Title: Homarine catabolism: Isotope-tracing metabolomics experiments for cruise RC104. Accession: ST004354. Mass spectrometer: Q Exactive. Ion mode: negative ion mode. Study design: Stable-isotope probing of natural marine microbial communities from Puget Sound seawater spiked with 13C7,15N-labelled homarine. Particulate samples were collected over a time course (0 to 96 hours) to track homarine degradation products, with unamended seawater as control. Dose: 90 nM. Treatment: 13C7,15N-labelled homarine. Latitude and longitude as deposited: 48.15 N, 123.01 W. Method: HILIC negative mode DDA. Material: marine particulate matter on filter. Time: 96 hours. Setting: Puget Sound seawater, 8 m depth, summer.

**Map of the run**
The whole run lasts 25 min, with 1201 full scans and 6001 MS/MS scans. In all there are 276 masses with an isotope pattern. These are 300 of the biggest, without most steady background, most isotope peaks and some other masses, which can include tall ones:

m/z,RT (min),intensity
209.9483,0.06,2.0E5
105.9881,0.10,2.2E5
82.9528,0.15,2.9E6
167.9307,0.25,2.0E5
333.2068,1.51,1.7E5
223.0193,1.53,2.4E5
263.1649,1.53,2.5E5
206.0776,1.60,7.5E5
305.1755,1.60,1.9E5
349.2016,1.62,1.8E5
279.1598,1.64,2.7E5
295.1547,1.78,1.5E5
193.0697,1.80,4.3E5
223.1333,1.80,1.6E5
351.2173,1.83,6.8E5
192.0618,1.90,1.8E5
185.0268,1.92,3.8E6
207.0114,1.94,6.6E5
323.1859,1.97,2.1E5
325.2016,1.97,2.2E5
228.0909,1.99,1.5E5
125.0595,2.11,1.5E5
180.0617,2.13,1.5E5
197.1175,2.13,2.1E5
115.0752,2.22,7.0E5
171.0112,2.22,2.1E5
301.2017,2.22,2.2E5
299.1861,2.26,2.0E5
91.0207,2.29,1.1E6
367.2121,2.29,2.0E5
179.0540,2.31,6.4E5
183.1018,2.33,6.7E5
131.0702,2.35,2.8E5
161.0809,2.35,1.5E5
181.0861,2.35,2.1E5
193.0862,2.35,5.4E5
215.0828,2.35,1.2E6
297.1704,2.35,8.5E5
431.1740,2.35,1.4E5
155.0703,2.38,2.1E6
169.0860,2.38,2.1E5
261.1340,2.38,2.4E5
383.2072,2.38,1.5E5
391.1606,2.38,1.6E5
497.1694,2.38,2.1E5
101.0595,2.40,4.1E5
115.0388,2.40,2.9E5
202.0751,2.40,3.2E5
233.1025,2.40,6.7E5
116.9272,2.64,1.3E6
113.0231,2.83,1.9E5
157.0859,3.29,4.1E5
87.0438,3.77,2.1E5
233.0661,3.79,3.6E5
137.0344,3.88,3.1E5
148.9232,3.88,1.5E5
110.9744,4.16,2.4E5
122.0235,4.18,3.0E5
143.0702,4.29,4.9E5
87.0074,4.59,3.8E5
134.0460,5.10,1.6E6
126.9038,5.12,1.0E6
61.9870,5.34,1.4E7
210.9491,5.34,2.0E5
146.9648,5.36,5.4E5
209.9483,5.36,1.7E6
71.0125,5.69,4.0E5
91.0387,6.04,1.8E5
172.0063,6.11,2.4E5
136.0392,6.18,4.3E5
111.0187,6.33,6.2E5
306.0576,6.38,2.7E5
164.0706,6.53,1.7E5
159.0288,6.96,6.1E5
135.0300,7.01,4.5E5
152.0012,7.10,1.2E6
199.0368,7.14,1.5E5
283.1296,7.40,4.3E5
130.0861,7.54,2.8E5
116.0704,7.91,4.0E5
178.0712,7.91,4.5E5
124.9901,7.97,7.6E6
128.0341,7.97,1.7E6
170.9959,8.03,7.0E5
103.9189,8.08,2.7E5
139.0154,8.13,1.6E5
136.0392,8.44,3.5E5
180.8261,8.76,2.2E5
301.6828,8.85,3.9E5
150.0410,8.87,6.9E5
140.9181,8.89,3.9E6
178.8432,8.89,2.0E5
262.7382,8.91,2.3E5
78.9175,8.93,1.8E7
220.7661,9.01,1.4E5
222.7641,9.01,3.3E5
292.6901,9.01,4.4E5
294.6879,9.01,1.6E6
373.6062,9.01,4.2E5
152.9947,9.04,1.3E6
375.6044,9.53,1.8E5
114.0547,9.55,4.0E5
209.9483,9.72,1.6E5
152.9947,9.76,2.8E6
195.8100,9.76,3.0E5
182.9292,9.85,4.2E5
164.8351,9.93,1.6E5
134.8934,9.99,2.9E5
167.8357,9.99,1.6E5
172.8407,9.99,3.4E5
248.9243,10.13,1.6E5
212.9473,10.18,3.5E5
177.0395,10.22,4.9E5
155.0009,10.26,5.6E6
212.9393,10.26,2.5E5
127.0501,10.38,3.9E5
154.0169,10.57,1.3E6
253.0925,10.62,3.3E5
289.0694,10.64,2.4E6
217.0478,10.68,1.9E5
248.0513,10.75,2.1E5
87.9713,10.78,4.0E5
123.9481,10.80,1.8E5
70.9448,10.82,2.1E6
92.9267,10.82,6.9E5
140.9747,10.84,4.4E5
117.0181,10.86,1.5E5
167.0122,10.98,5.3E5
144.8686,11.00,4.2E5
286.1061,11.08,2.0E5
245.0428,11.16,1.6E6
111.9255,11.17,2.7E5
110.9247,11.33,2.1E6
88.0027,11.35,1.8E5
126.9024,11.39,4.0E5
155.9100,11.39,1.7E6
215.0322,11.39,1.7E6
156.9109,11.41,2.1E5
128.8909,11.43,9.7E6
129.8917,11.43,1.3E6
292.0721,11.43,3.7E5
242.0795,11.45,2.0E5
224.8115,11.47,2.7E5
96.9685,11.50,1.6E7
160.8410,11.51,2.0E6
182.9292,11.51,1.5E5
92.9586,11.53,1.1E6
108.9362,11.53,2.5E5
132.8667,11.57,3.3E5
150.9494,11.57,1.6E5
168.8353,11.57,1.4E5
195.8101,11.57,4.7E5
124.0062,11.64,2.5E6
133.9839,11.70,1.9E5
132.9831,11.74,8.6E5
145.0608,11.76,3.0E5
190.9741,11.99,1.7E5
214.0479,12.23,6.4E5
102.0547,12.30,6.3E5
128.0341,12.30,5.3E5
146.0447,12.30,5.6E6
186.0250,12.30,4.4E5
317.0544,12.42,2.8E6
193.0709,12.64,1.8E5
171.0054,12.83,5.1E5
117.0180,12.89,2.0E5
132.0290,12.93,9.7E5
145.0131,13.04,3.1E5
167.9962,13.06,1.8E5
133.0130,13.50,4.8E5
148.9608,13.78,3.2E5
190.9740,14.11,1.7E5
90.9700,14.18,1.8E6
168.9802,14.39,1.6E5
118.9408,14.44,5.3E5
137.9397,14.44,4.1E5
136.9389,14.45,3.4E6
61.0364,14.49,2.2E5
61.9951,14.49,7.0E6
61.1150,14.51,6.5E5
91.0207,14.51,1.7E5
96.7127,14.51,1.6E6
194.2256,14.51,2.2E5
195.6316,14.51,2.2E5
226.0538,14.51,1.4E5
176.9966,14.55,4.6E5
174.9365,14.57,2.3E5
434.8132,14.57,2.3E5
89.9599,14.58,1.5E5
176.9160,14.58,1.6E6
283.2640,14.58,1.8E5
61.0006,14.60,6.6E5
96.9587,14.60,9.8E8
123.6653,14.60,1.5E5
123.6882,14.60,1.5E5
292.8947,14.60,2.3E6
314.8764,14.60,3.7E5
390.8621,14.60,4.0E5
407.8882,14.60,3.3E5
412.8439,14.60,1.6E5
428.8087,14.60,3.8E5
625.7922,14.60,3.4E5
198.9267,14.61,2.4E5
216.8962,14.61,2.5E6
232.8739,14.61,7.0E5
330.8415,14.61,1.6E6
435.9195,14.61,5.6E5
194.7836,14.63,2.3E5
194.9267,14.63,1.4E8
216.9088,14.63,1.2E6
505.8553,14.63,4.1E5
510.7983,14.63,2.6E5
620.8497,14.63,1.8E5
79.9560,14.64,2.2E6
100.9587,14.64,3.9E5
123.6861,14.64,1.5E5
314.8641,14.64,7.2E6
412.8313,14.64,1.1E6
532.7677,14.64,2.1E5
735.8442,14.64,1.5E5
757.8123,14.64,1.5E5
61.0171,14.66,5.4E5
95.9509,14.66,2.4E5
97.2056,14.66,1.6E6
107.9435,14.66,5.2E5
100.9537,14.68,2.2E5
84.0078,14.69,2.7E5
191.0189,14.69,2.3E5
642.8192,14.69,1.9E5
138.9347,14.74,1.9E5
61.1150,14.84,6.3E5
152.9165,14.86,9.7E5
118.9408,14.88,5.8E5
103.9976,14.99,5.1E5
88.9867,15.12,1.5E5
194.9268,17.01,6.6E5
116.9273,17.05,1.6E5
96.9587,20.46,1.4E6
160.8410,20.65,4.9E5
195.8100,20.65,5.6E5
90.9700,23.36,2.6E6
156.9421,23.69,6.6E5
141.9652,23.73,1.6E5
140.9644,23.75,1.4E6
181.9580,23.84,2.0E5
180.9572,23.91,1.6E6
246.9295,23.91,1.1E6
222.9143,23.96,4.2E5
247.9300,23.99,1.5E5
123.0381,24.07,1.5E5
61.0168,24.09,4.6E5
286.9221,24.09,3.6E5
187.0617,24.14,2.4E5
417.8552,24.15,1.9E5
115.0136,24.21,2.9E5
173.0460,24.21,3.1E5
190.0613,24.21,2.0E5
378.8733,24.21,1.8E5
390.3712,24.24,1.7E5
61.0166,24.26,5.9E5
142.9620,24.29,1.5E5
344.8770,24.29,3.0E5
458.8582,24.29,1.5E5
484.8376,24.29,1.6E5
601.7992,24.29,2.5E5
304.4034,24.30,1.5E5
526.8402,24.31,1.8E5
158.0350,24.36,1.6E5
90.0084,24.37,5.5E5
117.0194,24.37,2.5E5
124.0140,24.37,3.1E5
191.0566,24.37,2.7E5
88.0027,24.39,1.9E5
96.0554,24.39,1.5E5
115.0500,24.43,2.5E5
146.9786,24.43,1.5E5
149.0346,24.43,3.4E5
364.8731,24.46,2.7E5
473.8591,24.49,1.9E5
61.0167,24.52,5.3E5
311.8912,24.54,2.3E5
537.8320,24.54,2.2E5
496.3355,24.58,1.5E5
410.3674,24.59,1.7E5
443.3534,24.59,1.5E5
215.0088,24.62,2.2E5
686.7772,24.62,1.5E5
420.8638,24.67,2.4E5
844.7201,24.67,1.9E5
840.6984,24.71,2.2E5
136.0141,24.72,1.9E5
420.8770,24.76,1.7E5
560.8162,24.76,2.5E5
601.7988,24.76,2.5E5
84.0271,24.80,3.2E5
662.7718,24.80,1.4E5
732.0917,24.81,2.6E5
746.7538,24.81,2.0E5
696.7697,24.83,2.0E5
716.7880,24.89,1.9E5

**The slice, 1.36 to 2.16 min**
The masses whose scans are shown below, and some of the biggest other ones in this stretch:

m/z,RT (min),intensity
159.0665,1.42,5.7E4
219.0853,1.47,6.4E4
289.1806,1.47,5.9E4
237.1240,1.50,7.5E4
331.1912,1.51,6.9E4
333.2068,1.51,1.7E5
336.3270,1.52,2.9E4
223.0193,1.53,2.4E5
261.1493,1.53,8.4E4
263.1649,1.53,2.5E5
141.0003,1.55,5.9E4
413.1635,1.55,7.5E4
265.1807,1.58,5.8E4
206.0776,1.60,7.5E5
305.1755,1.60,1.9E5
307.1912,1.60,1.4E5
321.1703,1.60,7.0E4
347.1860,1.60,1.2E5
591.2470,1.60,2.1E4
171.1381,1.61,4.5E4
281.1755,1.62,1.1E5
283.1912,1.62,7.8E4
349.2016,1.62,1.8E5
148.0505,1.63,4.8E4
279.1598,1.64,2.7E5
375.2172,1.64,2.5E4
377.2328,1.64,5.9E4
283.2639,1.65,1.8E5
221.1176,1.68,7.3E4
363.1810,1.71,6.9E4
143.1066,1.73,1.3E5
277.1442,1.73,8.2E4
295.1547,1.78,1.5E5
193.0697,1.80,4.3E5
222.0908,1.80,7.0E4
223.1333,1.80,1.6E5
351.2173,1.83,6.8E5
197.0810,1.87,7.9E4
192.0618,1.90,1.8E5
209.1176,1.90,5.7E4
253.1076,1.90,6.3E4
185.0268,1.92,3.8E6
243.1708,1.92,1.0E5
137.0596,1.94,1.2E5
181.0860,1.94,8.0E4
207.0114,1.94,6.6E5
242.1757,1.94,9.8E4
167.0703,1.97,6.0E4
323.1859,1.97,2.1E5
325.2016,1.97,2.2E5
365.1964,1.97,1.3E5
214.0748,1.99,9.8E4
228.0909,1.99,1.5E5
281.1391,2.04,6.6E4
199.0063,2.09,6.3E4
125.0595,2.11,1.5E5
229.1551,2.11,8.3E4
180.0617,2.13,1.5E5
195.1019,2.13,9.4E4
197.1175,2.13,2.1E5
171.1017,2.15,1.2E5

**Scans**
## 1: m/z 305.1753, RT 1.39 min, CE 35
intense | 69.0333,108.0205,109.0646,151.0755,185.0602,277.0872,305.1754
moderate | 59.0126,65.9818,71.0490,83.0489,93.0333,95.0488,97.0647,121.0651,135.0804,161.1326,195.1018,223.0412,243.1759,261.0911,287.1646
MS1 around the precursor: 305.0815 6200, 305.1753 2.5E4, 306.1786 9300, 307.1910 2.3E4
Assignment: Mass differences fit H2O to 287.1646. Best ion formula, uncertain: C18H25O4-.

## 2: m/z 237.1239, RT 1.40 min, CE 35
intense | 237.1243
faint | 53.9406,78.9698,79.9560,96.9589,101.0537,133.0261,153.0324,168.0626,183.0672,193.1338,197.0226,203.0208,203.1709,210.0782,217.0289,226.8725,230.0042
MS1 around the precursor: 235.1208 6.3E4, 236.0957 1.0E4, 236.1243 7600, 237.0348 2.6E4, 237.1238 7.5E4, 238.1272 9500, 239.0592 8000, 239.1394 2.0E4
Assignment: Mass differences fit CO2 to 193.1338. Best ion formula, uncertain: C12H17N2O3-.

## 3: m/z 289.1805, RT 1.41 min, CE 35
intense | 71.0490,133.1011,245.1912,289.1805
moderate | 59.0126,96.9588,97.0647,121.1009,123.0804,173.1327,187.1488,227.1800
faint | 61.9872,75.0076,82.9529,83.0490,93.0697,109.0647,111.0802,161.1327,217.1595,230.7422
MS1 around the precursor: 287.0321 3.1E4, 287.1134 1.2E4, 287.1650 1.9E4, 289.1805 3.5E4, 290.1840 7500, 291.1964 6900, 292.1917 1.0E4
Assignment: Mass differences fit CO2 to 245.1912. Fragment formulas: 245.1912 C17H25O-, 227.1800 C17H23-, 217.1595 C15H21O-, 187.1488 C14H19-. The ion is C18H25O3-.

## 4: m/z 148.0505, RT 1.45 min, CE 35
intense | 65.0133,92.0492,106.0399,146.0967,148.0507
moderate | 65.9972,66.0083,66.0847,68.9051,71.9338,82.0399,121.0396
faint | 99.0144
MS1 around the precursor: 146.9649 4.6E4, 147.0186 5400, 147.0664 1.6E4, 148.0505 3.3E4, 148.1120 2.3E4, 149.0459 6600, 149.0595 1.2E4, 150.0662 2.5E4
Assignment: Mass differences fit HCN to 121.0396, C2H2O to 106.0399. Best ion formula, uncertain: C7H6N3O-. This spectrum alone may not be enough to confirm it.

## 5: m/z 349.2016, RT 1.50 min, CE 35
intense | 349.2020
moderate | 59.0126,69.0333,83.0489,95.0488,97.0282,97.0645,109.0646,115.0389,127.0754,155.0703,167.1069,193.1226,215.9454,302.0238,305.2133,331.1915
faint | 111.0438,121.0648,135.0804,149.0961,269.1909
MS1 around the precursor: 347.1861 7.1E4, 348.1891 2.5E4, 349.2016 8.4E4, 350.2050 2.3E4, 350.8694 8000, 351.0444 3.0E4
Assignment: Mass differences fit H2O to 331.1915, CO2 to 305.2133. The ion is C20H29O5-. A better scan would help confirm this.

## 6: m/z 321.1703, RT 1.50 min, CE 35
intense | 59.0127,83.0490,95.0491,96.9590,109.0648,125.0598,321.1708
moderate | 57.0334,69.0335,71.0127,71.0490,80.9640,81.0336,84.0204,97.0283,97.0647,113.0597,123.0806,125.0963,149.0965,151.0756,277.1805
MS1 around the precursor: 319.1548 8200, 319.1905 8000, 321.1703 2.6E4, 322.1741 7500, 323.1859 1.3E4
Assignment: Mass differences fit CO2 to 277.1805. Assigned ions: 277.1805 C17H25O3-, 149.0965 C10H13O-. Best ion formula, uncertain: C18H25O5-.

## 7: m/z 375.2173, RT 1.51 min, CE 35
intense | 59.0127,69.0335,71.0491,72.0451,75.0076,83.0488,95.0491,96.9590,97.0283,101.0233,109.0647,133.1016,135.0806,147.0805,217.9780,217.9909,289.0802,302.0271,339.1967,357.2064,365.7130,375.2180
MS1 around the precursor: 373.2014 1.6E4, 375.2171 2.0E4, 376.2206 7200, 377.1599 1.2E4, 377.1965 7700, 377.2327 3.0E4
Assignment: Mass differences fit 2 H2O to 339.1967. The ion is C22H31O5-.

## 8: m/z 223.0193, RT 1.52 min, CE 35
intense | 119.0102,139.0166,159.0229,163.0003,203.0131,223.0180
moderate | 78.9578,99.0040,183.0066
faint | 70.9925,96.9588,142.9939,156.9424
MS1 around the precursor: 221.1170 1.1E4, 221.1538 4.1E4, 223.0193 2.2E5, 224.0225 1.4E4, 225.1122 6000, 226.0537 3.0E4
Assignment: Mass differences fit HF to 203.0131. Best ion formula, uncertain: C6H5F6O2-.

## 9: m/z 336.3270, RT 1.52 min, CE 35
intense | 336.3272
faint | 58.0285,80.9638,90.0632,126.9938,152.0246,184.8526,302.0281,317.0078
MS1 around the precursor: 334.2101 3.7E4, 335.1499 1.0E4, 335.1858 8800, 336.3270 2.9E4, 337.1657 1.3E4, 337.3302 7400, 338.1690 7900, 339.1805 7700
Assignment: Best ion formula, uncertain: C22H42NO-. A better scan would help confirm this.

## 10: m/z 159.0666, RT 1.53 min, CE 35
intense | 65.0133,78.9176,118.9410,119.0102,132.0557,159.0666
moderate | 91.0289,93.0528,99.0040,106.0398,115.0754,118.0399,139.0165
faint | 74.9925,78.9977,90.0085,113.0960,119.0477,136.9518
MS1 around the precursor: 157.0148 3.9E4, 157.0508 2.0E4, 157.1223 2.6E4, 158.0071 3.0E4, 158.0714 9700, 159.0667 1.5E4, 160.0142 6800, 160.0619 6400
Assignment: Mass differences fit HCN to 132.0557. Best ion formula, uncertain: C8H7N4-. A better scan would help confirm this. Much of the strong signal is not assigned to this ion.

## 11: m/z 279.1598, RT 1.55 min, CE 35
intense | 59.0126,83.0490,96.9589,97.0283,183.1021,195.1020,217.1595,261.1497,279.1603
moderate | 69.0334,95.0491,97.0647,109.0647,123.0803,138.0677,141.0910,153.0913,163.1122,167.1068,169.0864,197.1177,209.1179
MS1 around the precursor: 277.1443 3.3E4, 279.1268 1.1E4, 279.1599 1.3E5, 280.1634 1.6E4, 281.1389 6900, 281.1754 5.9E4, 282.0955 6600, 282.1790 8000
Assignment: Mass differences fit H2O to 261.1497. The ion is C16H23O4-.

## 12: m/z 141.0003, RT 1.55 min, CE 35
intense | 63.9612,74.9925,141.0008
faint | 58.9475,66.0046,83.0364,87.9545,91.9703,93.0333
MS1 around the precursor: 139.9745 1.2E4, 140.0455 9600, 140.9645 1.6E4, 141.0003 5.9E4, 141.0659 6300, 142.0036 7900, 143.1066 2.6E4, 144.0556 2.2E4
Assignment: Best ion formula, uncertain: C6H5O2S-. A better scan would help confirm this.

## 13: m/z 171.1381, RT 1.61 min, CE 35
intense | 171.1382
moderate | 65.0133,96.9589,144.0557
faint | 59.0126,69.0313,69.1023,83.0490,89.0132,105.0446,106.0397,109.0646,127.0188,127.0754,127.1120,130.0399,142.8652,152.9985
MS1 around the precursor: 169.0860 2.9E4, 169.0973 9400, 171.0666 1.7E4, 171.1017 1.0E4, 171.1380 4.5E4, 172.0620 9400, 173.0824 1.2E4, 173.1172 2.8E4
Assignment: Best ion formula, uncertain: C10H19O2-. This spectrum alone may not be enough to confirm it.

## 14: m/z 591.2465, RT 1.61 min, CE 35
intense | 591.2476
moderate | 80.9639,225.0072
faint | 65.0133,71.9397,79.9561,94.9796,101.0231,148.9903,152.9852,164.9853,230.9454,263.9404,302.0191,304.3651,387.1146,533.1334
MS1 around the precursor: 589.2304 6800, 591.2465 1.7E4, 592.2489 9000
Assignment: Assigned ions: 387.1146 C17H23O8S-, 230.9454 C3H3O10S-, 225.0072 C6H9O7S-. Ion C27H43O12S-, likely [M-H]- of C27H44O12S; structure open.

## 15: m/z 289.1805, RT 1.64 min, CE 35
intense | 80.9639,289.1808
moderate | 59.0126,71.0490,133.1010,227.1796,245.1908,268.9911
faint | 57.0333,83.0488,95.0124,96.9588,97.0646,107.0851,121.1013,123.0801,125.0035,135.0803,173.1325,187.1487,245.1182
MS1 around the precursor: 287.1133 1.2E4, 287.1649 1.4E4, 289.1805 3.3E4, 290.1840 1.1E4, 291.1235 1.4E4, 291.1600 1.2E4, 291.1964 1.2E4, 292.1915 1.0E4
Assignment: Mass differences fit CO2 to 245.1908. Assigned product ions: 245.1908 C17H25O-, 245.1182 C15H17O3-, 227.1796 C17H23-. Ion C18H25O3-, likely [M-H]- of C18H26O3; structure open.

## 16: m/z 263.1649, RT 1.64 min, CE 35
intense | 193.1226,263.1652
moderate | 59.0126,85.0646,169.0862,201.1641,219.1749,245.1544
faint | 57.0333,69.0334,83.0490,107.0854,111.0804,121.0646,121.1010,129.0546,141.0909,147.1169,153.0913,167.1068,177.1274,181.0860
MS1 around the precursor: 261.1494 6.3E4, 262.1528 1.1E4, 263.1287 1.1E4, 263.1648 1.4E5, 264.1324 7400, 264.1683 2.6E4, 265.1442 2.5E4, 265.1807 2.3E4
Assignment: Mass differences fit H2O to 245.1544, CO2 to 219.1749. Ranked ion formulas (unconfirmed): C16H23O3- 0.95. The first would be C16H24O3 as [M-H]-. If C16H23O3-: assigned product ions: 245.1544 C16H21O2-, 219.1749 C15H23O-, 201.1641 C15H21-, 193.1226 C12H17O2-.

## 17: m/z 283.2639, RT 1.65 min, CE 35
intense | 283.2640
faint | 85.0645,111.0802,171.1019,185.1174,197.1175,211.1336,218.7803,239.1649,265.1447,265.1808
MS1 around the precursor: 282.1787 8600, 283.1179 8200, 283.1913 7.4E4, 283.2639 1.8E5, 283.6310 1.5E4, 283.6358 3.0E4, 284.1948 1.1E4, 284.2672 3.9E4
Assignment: The ion is C18H35O2-. A better scan would help confirm this.

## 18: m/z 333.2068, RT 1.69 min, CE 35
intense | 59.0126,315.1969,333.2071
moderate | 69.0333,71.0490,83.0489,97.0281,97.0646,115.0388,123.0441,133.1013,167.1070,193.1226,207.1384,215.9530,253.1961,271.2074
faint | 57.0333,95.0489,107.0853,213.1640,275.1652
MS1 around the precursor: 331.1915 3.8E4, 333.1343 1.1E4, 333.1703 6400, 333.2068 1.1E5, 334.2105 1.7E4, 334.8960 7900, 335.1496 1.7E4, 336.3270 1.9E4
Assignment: Mass differences fit H2O to 315.1969. Ion C20H29O4-, likely [M-H]- of C20H30O4; structure open.

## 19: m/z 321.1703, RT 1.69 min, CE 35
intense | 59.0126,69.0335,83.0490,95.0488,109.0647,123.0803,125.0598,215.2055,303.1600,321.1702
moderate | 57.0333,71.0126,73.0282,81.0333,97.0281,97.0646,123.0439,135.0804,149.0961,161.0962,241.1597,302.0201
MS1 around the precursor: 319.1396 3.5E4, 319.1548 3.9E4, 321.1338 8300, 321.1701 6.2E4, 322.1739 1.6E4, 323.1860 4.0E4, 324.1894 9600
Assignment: Mass differences fit H2O to 303.1600. Best ion formula, uncertain: C18H25O5-.

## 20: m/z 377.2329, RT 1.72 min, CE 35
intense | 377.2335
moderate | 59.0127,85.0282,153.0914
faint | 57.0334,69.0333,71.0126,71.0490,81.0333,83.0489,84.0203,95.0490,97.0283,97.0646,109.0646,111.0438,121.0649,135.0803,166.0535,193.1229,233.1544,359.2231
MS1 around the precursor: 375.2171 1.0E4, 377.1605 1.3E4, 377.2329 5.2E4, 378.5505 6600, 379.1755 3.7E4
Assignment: Mass differences fit H2O to 359.2231. Best ion formula, uncertain: C22H33O5-. A better scan would help confirm this.

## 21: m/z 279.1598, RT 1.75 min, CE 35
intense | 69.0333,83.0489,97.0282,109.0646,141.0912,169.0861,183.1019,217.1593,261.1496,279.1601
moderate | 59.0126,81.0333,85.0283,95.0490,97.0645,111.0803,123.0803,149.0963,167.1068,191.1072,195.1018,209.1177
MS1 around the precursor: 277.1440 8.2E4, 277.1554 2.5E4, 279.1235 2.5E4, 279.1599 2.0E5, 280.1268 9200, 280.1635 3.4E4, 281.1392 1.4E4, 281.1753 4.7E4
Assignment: Mass differences fit H2O to 261.1496. The ion is C16H23O4-. A better scan would help confirm this.

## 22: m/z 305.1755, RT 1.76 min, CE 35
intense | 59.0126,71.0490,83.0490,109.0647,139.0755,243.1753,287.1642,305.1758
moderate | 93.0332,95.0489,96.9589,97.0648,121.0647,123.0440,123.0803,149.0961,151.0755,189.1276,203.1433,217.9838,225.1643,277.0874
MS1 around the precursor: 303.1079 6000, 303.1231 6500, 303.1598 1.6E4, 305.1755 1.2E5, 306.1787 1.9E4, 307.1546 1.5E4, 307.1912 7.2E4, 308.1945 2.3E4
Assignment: The ion is C18H25O4-.

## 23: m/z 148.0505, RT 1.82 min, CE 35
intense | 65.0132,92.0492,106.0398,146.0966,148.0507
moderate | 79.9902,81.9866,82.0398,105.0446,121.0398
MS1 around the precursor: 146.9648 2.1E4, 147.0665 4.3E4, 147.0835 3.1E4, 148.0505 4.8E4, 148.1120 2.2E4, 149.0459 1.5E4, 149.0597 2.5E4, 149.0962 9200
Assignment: Mass differences fit HCN to 121.0398, C2H2O to 106.0398, HNCO to 105.0446.

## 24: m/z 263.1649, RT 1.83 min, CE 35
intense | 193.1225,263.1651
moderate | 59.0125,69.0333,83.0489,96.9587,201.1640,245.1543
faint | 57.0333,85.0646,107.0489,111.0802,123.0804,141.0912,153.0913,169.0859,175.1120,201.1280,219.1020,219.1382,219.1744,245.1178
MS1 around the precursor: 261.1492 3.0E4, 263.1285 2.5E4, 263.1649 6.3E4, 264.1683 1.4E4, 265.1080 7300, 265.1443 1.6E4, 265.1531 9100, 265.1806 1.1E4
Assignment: Mass differences fit H2O to 245.1543. The ion is C16H23O3-. A better scan would help confirm this.

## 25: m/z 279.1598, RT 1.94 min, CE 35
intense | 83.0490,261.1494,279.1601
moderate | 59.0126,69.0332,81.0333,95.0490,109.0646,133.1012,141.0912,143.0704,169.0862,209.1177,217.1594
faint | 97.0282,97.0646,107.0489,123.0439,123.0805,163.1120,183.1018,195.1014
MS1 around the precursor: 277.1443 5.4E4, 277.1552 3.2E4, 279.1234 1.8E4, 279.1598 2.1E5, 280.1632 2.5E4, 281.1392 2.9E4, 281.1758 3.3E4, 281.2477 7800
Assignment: Mass differences fit H2O to 261.1494. The ion is C16H23O4-. A better scan would help confirm this.

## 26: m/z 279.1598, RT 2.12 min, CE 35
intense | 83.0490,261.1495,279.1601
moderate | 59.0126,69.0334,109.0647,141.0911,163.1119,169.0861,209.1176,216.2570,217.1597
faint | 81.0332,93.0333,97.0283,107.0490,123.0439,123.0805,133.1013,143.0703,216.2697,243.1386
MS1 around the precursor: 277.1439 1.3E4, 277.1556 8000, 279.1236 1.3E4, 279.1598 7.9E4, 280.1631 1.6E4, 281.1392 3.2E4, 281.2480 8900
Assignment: Mass differences fit H2O to 261.1495, 2 H2O to 243.1386. Assigned ions: 261.1495 C16H21O3-, 217.1597 C15H21O-. The ion is C16H23O4-.

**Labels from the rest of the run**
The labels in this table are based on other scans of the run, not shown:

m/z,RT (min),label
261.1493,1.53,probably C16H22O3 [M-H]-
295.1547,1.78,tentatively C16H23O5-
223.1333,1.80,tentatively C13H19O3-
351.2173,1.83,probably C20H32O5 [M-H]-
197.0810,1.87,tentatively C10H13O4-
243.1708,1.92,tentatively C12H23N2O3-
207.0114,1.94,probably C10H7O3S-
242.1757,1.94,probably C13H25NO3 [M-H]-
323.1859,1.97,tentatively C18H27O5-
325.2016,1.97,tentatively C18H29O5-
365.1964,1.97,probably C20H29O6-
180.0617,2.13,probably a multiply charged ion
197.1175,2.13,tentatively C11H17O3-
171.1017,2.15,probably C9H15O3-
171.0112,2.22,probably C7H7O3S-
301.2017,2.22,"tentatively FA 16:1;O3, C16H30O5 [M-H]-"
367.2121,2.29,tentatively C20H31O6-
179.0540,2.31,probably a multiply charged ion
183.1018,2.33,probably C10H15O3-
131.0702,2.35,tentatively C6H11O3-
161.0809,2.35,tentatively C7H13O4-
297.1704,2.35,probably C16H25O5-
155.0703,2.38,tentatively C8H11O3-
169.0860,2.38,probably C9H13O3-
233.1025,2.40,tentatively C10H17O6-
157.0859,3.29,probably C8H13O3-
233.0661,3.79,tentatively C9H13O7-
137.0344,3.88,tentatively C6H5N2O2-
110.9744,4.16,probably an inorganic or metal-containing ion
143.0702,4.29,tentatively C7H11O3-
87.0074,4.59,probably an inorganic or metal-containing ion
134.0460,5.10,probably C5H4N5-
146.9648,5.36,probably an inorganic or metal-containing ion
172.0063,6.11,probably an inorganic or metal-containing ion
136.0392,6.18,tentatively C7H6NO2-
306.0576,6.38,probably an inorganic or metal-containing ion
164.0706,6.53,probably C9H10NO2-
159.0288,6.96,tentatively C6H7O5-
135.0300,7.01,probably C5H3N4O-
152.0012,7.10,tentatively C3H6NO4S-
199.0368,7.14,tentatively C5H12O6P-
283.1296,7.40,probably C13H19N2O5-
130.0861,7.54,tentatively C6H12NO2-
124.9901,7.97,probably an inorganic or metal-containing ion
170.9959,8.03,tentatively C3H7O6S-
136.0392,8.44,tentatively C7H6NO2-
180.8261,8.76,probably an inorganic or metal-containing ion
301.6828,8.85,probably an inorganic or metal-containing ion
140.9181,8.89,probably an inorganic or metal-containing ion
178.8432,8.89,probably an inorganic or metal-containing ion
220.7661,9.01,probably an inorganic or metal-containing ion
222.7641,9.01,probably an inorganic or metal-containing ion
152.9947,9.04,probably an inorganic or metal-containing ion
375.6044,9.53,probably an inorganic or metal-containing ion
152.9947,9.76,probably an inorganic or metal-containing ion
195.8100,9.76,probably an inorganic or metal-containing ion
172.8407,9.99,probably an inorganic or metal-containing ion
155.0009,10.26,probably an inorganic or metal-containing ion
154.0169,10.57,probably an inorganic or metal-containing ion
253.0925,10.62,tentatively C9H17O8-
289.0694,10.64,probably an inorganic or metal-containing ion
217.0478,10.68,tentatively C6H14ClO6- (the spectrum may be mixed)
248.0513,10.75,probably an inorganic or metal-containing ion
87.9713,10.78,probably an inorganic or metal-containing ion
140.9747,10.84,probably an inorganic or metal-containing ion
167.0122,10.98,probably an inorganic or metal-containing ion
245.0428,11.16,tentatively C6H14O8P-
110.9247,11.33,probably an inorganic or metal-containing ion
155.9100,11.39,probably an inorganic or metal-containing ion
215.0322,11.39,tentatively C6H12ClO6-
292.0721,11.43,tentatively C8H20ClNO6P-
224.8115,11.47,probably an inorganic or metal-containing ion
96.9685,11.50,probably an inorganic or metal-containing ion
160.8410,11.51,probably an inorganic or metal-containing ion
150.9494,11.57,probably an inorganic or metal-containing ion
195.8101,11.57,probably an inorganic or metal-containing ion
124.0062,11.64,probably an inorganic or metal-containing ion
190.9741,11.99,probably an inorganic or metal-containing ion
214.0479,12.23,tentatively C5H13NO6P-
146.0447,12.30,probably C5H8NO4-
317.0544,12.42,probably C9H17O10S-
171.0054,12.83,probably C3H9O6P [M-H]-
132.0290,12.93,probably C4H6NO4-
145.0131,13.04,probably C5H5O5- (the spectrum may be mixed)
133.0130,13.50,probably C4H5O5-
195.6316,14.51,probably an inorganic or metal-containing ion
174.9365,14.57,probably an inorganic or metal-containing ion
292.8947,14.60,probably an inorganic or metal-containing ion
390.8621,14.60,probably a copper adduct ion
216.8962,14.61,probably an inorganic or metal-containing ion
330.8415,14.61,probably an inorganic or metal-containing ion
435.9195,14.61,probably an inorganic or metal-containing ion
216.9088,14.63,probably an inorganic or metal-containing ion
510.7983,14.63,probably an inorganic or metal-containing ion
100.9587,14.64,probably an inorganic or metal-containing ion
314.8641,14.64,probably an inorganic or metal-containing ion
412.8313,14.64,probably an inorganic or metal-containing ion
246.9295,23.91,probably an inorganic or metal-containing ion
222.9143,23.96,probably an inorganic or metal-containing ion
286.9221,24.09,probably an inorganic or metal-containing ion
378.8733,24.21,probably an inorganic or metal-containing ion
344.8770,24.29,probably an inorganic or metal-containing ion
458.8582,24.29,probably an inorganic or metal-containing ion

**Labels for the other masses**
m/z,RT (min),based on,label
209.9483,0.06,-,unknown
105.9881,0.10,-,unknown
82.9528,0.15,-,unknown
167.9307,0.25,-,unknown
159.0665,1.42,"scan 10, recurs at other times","tentatively C8H7N4- (the spectrum may be mixed) (perhaps background, or a peak's tail)"
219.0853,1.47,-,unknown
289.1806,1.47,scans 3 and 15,probably C18H26O3 [M-H]-
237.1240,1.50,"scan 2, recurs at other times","tentatively C12H17N2O3- (perhaps background, or a peak's tail)"
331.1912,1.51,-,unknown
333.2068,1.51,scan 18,probably C20H30O4 [M-H]-
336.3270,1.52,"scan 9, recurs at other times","tentatively C22H42NO- (perhaps background, or a peak's tail)"
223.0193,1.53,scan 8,tentatively C6H5F6O2-
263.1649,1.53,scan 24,probably C16H23O3-
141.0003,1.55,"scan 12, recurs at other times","tentatively C6H5O2S- (perhaps background, or a peak's tail)"
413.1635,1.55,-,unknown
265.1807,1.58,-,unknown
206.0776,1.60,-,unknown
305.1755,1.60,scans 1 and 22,tentatively C18H25O4-
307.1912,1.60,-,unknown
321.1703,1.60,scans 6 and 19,tentatively C18H25O5-
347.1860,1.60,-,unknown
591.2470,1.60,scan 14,probably C27H44O12S [M-H]-
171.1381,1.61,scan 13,tentatively C10H19O2-
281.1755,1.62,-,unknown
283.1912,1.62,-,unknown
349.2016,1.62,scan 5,probably C20H29O5-
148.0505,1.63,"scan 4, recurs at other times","tentatively C7H6N3O- (perhaps background, or a peak's tail)"
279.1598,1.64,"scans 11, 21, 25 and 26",probably C16H23O4-
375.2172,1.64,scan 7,probably C22H31O5-
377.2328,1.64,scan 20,tentatively C22H33O5-
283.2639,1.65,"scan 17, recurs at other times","probably C18H35O2- (perhaps background, or a peak's tail)"
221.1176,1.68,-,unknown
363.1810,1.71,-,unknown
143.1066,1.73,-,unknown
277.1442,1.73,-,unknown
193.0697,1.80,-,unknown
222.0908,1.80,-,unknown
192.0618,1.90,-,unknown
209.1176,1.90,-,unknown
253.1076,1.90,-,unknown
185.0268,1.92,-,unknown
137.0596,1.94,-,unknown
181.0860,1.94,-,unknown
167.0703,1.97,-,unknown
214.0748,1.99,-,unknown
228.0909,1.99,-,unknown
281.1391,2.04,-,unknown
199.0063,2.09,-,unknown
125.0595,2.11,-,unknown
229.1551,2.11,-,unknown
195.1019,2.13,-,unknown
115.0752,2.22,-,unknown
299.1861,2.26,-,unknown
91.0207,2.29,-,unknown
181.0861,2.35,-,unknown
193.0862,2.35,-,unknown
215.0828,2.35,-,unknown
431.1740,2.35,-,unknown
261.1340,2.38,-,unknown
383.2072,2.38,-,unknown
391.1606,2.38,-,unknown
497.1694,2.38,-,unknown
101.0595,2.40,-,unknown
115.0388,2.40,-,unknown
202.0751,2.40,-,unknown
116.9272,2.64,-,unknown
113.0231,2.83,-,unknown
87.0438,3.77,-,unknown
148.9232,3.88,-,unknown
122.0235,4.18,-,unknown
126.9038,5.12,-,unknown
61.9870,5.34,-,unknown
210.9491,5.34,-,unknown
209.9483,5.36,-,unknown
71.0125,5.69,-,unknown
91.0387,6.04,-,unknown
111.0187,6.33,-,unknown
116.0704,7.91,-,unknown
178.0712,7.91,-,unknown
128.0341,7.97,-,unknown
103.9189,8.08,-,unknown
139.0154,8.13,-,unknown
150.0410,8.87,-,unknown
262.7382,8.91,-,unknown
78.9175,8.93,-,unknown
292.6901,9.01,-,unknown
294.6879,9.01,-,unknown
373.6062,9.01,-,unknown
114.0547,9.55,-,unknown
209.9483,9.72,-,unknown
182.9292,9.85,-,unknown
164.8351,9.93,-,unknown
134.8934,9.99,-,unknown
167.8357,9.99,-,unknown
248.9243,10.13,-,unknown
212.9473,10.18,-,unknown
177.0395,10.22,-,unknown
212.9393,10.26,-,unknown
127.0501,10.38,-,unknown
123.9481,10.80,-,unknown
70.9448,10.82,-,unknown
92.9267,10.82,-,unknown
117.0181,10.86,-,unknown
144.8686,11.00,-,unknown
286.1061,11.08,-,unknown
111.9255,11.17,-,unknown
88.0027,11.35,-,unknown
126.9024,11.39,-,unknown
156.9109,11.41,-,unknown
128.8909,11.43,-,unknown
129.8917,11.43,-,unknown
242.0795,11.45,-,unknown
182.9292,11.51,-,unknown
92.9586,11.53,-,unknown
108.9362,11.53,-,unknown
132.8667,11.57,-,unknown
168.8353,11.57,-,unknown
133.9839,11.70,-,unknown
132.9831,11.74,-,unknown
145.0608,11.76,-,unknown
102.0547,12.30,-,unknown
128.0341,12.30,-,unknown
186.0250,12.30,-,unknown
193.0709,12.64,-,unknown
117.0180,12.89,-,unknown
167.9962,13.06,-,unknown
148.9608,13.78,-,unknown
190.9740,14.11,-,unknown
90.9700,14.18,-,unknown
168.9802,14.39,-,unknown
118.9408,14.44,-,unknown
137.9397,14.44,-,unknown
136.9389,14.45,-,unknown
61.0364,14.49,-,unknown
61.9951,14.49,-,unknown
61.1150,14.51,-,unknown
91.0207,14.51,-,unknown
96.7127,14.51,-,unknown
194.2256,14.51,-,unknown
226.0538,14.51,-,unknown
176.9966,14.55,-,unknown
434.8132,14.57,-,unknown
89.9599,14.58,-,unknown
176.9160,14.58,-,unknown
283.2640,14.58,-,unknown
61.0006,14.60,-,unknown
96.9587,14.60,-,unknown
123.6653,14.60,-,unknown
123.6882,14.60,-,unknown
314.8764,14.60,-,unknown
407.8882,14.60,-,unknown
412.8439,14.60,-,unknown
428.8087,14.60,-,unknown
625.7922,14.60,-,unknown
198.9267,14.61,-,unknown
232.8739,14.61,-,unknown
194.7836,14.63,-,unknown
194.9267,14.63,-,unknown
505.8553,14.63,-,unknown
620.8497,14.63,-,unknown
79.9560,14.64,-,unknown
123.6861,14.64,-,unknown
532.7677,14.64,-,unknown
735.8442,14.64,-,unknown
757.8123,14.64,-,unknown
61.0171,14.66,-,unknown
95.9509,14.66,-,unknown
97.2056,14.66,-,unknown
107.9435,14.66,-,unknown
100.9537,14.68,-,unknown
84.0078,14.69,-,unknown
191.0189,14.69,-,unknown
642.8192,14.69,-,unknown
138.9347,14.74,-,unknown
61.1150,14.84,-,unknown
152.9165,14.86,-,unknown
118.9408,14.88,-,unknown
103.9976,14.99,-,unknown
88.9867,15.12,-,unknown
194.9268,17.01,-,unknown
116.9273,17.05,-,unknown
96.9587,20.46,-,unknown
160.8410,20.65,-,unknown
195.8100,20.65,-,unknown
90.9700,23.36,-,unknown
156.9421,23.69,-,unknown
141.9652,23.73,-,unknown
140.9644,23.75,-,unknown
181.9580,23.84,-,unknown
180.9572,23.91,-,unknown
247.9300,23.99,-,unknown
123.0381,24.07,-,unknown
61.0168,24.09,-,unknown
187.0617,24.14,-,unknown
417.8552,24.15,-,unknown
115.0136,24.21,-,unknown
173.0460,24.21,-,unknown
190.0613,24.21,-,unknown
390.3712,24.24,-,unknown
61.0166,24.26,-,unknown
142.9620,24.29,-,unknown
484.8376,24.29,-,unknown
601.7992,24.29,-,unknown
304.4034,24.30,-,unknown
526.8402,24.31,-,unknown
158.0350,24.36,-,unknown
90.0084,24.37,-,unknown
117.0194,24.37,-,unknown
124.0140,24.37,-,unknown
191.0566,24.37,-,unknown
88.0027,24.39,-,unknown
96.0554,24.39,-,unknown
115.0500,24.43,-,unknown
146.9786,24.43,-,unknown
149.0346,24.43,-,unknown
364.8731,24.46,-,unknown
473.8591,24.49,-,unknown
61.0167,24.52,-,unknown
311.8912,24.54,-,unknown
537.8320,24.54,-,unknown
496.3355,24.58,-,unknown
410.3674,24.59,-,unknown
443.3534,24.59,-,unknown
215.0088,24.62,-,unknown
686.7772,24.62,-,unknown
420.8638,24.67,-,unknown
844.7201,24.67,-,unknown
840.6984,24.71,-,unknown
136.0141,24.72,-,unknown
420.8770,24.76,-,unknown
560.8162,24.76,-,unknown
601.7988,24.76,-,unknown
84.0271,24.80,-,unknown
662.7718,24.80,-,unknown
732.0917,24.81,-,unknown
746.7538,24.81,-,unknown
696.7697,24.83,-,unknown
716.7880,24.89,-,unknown